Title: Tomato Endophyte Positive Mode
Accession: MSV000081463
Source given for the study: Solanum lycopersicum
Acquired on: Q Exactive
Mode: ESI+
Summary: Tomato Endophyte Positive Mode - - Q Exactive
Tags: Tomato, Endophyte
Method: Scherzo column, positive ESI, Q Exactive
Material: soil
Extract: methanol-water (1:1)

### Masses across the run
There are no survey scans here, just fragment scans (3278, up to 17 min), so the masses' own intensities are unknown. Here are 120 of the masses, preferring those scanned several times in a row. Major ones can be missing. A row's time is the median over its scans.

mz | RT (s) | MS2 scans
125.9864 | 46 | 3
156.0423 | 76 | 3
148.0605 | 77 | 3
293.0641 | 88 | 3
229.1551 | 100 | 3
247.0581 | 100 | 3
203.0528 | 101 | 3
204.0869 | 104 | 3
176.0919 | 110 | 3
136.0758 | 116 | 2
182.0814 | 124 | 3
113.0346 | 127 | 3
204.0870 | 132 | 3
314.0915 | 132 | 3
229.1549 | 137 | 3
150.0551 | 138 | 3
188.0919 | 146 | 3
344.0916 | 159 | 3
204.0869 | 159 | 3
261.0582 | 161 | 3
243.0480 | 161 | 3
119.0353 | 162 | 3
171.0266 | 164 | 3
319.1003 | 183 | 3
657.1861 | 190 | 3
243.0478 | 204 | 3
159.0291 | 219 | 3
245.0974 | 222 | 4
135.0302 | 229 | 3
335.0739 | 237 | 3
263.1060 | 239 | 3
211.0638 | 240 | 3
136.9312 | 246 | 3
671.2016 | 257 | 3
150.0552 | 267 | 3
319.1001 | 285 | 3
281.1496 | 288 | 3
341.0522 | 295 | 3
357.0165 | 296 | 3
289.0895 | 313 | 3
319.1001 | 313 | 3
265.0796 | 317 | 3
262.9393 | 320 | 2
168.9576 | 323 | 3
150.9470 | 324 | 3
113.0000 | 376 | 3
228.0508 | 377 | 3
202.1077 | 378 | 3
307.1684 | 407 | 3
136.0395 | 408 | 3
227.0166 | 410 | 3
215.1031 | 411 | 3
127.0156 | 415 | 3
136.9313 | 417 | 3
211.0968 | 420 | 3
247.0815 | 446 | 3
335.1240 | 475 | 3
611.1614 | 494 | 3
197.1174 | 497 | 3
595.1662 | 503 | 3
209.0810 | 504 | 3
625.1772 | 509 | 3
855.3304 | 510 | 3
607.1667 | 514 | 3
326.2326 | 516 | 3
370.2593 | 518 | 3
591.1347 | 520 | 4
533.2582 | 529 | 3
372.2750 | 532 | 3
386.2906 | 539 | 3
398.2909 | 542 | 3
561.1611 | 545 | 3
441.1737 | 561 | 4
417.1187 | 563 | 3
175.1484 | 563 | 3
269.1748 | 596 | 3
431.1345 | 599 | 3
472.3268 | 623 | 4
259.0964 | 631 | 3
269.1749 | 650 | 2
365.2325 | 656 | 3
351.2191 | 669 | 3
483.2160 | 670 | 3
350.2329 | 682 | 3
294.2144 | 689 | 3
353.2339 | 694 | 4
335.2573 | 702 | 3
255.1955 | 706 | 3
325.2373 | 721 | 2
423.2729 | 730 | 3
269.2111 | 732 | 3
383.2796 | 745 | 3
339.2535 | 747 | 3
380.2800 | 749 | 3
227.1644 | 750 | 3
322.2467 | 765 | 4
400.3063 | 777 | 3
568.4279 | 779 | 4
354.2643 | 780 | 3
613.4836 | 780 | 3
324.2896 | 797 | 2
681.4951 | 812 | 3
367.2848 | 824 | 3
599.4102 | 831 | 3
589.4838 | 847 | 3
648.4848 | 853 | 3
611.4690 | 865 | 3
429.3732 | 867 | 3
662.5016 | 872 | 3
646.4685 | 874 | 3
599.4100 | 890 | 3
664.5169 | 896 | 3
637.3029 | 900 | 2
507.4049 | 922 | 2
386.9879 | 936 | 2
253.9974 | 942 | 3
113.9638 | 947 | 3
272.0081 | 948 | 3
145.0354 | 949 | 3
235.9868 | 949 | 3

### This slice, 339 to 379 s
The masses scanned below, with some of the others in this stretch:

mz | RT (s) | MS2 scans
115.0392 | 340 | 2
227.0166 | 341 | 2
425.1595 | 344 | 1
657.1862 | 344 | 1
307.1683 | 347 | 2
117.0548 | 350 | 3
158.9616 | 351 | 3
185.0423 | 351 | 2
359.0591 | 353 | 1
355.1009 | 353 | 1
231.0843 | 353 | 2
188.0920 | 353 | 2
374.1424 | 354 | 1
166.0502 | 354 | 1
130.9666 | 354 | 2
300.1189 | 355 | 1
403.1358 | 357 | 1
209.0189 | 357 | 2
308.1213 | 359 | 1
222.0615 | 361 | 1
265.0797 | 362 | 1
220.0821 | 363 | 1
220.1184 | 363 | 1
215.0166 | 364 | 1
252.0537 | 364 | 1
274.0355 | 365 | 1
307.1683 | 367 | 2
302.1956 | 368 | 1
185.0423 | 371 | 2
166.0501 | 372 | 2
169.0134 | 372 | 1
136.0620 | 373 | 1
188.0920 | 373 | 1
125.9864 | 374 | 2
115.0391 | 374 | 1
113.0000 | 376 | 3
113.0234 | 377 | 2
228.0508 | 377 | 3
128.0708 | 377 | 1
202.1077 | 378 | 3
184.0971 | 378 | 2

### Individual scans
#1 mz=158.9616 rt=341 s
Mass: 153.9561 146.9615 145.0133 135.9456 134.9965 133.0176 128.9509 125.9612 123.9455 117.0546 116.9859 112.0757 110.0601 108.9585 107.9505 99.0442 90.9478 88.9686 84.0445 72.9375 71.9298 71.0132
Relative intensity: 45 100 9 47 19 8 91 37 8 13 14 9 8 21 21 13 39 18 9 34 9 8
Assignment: Reads as salt cluster ion.

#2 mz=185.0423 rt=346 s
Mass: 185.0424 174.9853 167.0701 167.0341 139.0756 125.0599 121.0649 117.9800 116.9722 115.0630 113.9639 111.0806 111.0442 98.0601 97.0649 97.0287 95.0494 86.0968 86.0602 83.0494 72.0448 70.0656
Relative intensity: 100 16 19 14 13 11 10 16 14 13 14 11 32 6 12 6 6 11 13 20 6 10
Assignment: By mass alone: 83.0494 C5H7O+.

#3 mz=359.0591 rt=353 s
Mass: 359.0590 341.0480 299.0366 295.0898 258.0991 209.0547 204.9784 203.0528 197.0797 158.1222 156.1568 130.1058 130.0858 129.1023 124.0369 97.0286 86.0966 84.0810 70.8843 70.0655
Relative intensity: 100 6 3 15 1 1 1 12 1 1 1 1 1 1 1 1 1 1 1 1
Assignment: Precursor loses H2O to 341.0480. By mass alone: 129.1023 C6H13N2O+, 97.0286 C5H5O2+, 86.0966 C5H12N+, 84.0810 C5H10N+, 70.0655 C4H8N+.

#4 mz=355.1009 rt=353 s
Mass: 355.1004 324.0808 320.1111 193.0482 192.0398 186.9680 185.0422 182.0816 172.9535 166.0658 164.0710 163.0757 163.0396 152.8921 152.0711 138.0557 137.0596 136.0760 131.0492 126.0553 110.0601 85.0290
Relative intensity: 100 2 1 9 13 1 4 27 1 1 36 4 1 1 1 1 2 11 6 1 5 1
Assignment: C14H20NaO9+; most likely C14H20O9 as [M+Na]+. No structure assigned.

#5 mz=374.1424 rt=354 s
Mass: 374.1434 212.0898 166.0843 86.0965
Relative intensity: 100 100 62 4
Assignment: Tentative composition C14H25NNaO9+. A better scan would help confirm this.
Peaks: 374.1434 C14H25NNaO9+ precursor; 212.0898 C8H15NNaO4+; 166.0843 C7H13NNaO2+

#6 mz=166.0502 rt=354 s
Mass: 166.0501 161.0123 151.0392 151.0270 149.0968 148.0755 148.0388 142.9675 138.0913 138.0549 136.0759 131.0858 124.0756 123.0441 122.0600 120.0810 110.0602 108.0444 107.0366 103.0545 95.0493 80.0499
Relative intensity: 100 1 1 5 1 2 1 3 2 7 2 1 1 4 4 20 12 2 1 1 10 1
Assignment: C8H8NO3+; most likely C8H7NO3 as [M+H]+. No structure assigned.
Peaks: 166.0501 C8H8NO3+ precursor; 151.0270 C7H5NO3+•; 148.0388 C8H6NO2+ loss of H2O; 138.0549 C7H8NO2+ loss of CO; 123.0441 C7H7O2+ loss of HNCO; 122.0600 C7H8NO+ loss of CO2; 110.0602 C6H8NO+ loss of C2O2; 108.0444 C6H6NO+ loss of C2H2O2; 95.0493 C6H7O+ loss of C2HNO2; 80.0499 C5H6N+ loss of C3H2O3
Possible structures for C8H7NO3 [M+H]+ (probability): 45% Coixol, COc1ccc2nc(O)oc2c1; 11% 5-methoxy-3H-1,3-benzoxazol-2-one, COc1ccc2oc(=O)[nH]c2c1; 44% something else

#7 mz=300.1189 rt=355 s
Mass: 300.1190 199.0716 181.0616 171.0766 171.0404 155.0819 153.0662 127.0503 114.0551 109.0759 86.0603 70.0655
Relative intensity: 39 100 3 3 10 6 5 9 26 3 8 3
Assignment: C12H18N3O6+; most likely C12H17N3O6 as [M+H]+. No structure assigned.
Peaks: 300.1190 C12H18N3O6+ precursor; 199.0716 C8H11N2O4+; 171.0404 C6H7N2O4+; 155.0819 C7H11N2O2+; 153.0662 C7H9N2O2+; 127.0503 C5H7N2O2+; 114.0551 C5H8NO2+; 86.0603 C4H8NO+

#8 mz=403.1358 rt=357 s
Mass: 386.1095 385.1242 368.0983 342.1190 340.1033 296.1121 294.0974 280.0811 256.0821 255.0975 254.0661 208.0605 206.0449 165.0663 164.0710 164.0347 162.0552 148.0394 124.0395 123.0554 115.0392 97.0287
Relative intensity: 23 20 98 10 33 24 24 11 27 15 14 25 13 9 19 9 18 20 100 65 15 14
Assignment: Tentative composition C16H23N2O10+.
Peaks: 386.1095 C16H20NO10+ loss of NH3; 385.1242 C16H21N2O9+ loss of H2O; 368.0983 C16H18NO9+ loss of H2O + NH3; 342.1190 C15H20NO8+ loss of CH3NO2; 340.1033 C15H18NO8+ loss of CH5NO2; 296.1121 C14H18NO6+; 294.0974 C14H16NO6+; 280.0811 C13H14NO6+; 256.0821 C11H14NO6+; 255.0975 C11H15N2O5+; 254.0661 C11H12NO6+; 208.0605 C10H10NO4+; 206.0449 C10H8NO4+; 165.0663 C8H9N2O2+; 164.0710 C9H10NO2+; 164.0347 C8H6NO3+; 162.0552 C9H8NO2+; 148.0394 C8H6NO2+; 124.0395 C6H6NO2+; 123.0554 C6H7N2O+; 115.0392 C5H7O3+; 97.0287 C5H5O2+

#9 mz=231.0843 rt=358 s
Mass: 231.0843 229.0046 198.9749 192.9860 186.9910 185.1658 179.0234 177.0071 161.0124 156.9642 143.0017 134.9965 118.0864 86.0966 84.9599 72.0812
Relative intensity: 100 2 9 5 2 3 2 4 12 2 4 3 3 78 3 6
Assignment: By mass alone: 72.0812 C4H10N+.

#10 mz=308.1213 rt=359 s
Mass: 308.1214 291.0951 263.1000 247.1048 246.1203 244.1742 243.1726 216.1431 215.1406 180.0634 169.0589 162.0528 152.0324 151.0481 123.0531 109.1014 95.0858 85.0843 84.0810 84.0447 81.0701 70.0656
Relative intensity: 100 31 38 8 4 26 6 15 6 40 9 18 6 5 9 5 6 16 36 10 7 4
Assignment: Tentative composition C12H19N3NaO5+.
Peaks: 308.1214 C12H19N3NaO5+ precursor; 291.0951 C12H16N2NaO5+ loss of NH3; 263.1000 C11H16N2NaO4+ loss of CH3NO; 247.1048 C11H16N2NaO3+ loss of CH3NO2; 180.0634 C7H11NNaO3+; 169.0589 C5H10N2NaO3+; 162.0528 C7H9NNaO2+; 152.0324 C5H7NNaO3+; 151.0481 C5H8N2NaO2+; 123.0531 C4H8N2NaO+; 109.1014 C8H13+; 95.0858 C7H11+; 84.0810 C5H10N+; 84.0447 C4H6NO+; 81.0701 C6H9+; 70.0656 C4H8N+

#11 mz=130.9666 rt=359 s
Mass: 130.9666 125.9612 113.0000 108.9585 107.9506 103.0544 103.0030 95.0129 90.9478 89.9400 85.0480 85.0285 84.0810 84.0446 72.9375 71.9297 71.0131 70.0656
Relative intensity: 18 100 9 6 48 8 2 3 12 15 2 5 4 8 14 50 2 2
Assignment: Reads as inorganic or metal-containing ion.

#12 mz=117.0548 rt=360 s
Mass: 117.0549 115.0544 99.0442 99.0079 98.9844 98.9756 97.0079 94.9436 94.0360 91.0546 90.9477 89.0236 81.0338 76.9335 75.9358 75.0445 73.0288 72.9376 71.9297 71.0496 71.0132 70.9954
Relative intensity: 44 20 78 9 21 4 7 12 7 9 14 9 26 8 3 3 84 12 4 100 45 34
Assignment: C5H9O3+; most likely C5H8O3 as [M+H]+. No structure assigned.
Peaks: 117.0549 C5H9O3+ precursor; 99.0442 C5H7O2+ loss of H2O; 89.0236 C3H5O3+ loss of C2H4; 81.0338 C5H5O+ loss of 2 H2O; 73.0288 C3H5O2+ loss of C2H4O; 71.0496 C4H7O+ loss of CH2O2; 71.0132 C3H3O2+ loss of C2H6O

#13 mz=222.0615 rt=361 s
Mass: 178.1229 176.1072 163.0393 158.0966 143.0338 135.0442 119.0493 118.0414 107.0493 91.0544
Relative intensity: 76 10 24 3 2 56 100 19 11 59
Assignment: Tentative composition C7H12NO7+. The call may need more than this one scan. Some main peaks are unassigned, so the spectrum may be mixed.

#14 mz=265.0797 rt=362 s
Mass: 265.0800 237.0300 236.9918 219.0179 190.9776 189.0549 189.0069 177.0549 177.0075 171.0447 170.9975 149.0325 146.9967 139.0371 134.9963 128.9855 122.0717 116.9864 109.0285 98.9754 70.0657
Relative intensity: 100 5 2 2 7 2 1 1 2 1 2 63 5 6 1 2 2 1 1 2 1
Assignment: Tentatively Thymidine, Cc1cn(C2CC(O)C(CO)O2)c(=O)[nH]c1=O or a related isomer (C10H14N2O5, [M+Na]+).
Peaks: 265.0800 C10H14N2NaO5+ precursor; 149.0325 C5H6N2NaO2+; 139.0371 C5H8NaO3+
Possible structures for C10H14N2O5 [M+Na]+ (probability): 32% Thymidine, Cc1cn(C2CC(O)C(CO)O2)c(=O)[nH]c1=O; 8% Cc1cn(C2OCC(O)C2CO)c(=O)nc1O; 60% something else

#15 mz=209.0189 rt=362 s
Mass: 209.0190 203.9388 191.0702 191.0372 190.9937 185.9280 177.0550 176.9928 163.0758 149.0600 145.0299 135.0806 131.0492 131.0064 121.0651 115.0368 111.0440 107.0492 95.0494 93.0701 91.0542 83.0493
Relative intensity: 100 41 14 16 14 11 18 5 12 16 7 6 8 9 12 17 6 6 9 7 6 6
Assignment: Composition C4H11NaO6P+; not identified further. A better scan would help confirm this. Some main peaks are unassigned, so the spectrum may be mixed.

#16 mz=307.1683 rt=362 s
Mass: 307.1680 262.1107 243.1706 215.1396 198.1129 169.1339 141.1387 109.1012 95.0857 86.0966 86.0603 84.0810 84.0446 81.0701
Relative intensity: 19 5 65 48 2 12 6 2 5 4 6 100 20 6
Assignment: Candidate ion formulas, none certain: C13H27N2O4S+ 0.81. Top candidate: [M+H]+ of C13H26N2O4S. If C13H27N2O4S+: peaks explained: 262.1107 C11H20NO4S+, 243.1706 C12H23N2O3+, 215.1396 C10H19N2O3+, 169.1339 C9H17N2O+, 141.1387 C8H17N2+, 95.0857 C7H11+, 86.0966 C5H12N+, 86.0603 C4H8NO+, 84.0810 C5H10N+, 84.0446 C4H6NO+, 81.0701 C6H9+.

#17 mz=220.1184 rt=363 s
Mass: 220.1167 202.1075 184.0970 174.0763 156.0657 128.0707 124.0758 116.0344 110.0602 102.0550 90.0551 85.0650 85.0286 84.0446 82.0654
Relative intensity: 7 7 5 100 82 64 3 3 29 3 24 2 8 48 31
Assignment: Likely pantothenic acid, CC(C)(CO)C(O)C(=O)NCCC(=O)O or a close isomer (C9H17NO5, [M+H]+).
Peaks: 220.1167 C9H18NO5+ precursor; 202.1075 C9H16NO4+ loss of H2O; 184.0970 C9H14NO3+ loss of 2 H2O; 174.0763 C7H12NO4+ loss of C2H6O; 156.0657 C7H10NO3+; 128.0707 C6H10NO2+ loss of C3H8O3; 110.0602 C6H8NO+; 90.0551 C3H8NO2+; 85.0286 C4H5O2+; 84.0446 C4H6NO+; 82.0654 C5H8N+
Possible structures for C9H17NO5 [M+H]+ (probability): 48% pantothenic acid, CC(C)(CO)C(O)C(=O)NCCC(=O)O; 52% something else

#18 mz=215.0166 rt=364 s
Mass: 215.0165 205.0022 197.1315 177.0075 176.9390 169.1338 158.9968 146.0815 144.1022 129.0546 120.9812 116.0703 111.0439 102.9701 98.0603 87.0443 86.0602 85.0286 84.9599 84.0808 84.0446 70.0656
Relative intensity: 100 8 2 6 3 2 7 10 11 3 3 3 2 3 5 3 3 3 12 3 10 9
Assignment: By mass alone: 87.0443 C4H7O2+, 85.0286 C4H5O2+.

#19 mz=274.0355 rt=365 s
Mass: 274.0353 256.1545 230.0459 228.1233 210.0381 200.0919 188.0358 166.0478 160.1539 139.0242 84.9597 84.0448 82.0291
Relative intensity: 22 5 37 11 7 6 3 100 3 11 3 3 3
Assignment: C8H13NNaO6S+; most likely C8H13NO6S as [M+Na]+. No structure assigned. Class: Carboxylic acids and derivatives.
Peaks: 274.0353 C8H13NNaO6S+ precursor; 230.0459 C7H13NNaO4S+ loss of CO2; 210.0381 C7H9NNaO5+ loss of CH4OS; 166.0478 C6H9NNaO3+; 139.0242 C3H7O6+
Possible structures for C8H13NO6S [M+Na]+ (probability): 17% CS(=O)CCC(NC(=O)CC(=O)O)C(=O)O (in silico); 83% something else

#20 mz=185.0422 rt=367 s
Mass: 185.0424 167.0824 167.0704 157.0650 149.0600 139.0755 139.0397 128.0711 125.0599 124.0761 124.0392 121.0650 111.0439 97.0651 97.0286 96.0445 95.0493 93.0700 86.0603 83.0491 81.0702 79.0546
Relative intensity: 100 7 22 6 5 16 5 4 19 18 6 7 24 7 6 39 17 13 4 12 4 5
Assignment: Tentative composition C6H10NaO5+.

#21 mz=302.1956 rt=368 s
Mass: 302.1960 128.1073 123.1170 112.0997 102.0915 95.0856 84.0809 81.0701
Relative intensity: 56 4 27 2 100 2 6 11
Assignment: Tentatively CC1(C)CC(OC(=O)CCC(=O)O)CC(C)(C)N1CCO (C15H27NO5, [M+H]+).
Peaks: 302.1960 C15H28NO5+ precursor; 128.1073 C7H14NO+; 123.1170 C9H15+; 102.0915 C5H12NO+; 84.0809 C5H10N+; 81.0701 C6H9+
Possible structures for C15H27NO5 [M+H]+ (probability): 65% CC1(C)CC(OC(=O)CCC(=O)O)CC(C)(C)N1CCO; 5% CC1(C)CC(O)CC(C)(C)N1CCOC(=O)CCC(=O)O; 4% CCON1C(C)(C)CC(OC(=O)CCC(=O)O)CC1(C)C; 3% CC(O)N1C(C)(C)CC(OC(=O)CCC(=O)O)CC1(C)C; 23% something else

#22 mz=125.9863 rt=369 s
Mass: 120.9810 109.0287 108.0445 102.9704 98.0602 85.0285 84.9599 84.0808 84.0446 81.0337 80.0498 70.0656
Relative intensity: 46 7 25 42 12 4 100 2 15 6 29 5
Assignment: Probably not a sample metabolite as such: calcium adduct ion, CaC3H4NO2+.

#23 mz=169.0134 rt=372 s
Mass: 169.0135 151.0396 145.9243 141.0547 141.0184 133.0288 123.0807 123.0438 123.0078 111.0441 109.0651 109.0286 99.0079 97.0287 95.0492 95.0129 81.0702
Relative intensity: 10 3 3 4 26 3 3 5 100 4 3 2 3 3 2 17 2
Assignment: C7H5O5+; most likely C7H4O5 as [M+H]+. No structure assigned.
Peaks: 169.0135 C7H5O5+ precursor; 141.0184 C6H5O4+ loss of CO; 95.0129 C5H3O2+ loss of C2H2O3
Possible structures for C7H4O5 [M+H]+ (probability): 13% 3-(2,5-dioxofuran-3-yl)prop-2-enoic acid, O=C(O)C=CC1=CC(=O)OC1=O; 7% 6-hydroxy-3,4-dioxocyclohexa-1,5-diene-1-carboxylic acid, O=C(O)C1=CC(=O)C(=O)C=C1O; 5% O=Cc1cc(C(=O)O)oc(=O)c1 (in silico); 4% 6-formyl-4-oxopyran-2-carboxylic acid, O=Cc1cc(=O)cc(C(=O)O)o1; 3% O=Cc1ccc(C(=O)O)oc1=O (in silico); 68% something else

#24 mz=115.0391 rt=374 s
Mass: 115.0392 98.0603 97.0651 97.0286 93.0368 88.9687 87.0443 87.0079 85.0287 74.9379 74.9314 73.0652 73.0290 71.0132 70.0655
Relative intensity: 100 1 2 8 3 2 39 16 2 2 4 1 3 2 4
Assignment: Precursor loses H2O to 97.0286, CO to 87.0443, C2H4 to 87.0079. By mass alone: 97.0286 C5H5O2+, 87.0443 C4H7O2+, 87.0079 C3H3O3+, 73.0290 C3H5O2+.

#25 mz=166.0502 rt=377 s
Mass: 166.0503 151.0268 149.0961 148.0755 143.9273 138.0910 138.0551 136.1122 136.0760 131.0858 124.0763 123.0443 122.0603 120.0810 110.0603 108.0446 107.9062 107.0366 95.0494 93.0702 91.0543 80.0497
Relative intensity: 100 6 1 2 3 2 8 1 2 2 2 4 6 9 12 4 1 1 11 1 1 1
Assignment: C8H8NO3+; most likely C8H7NO3 as [M+H]+. No structure assigned.
Peaks: 166.0503 C8H8NO3+ precursor; 151.0268 C7H5NO3+•; 138.0551 C7H8NO2+ loss of CO; 123.0443 C7H7O2+ loss of HNCO; 122.0603 C7H8NO+ loss of CO2; 110.0603 C6H8NO+ loss of C2O2; 108.0446 C6H6NO+ loss of C2H2O2; 95.0494 C6H7O+ loss of C2HNO2; 91.0543 C7H7+ loss of CHNO3; 80.0497 C5H6N+ loss of C3H2O3
Possible structures for C8H7NO3 [M+H]+ (probability): 45% Coixol, COc1ccc2nc(O)oc2c1; 11% 5-methoxy-3H-1,3-benzoxazol-2-one, COc1ccc2oc(=O)[nH]c2c1; 44% something else

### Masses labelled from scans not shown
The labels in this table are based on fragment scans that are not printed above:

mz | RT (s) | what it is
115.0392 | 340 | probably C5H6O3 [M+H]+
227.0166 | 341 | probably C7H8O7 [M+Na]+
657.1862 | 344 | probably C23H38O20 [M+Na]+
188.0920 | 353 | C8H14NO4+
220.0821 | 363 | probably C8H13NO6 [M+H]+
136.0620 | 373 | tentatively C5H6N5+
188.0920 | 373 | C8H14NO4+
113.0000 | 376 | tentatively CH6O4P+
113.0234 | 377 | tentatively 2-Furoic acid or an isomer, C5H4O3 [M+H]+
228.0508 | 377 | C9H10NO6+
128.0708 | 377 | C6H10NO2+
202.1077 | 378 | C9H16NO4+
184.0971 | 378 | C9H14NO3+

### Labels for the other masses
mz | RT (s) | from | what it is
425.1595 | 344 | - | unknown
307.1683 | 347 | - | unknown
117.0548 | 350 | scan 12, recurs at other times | probably C5H8O3 [M+H]+ (perhaps background, or a peak's tail)
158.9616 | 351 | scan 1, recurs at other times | probably a salt cluster ion (perhaps background, or a peak's tail)
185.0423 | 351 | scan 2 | unknown
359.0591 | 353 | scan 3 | unknown
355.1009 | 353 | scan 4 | probably C14H20O9 [M+Na]+
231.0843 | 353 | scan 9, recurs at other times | unknown (perhaps background, or a peak's tail)
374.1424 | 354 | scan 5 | tentatively C14H25NNaO9+
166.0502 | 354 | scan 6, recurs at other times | probably C8H7NO3 [M+H]+ (perhaps background, or a peak's tail)
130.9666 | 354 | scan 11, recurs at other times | probably an inorganic or metal-containing ion (perhaps background, or a peak's tail)
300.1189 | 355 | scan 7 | probably C12H17N3O6 [M+H]+
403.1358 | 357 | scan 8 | tentatively C16H23N2O10+
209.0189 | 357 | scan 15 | probably C4H11NaO6P+ (the spectrum may be mixed)
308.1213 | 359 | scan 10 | tentatively C12H19N3NaO5+
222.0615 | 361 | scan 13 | tentatively C7H12NO7+ (the spectrum may be mixed)
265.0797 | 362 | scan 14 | tentatively Thymidine or an isomer, C10H14N2O5 [M+Na]+
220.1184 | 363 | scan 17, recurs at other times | likely pantothenic acid or an isomer, C9H17NO5 [M+H]+ (perhaps background, or a peak's tail)
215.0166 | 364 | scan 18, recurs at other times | unknown (perhaps background, or a peak's tail)
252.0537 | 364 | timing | probably [M+H]+ of the molecule that gives 274.0355 (C8H13NO6S)
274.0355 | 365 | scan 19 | probably C8H13NO6S [M+Na]+
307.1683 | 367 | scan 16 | unknown
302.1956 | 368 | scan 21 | tentatively CC1(C)CC(OC(=O)CCC(=O)O)CC(C)(C)N1CCO, C15H27NO5 [M+H]+, usually a lab contaminant
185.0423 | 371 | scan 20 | tentatively C6H10NaO5+
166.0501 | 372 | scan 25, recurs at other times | probably C8H7NO3 [M+H]+ (perhaps background, or a peak's tail)
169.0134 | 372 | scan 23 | probably C7H4O5 [M+H]+
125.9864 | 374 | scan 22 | probably a calcium adduct ion
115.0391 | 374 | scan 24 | unknown

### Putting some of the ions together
- At 365 s, 2 masses probably come from one molecule, C8H13NO6S: 274.0355 [M+Na]+ and 252.0537 [M+H]+.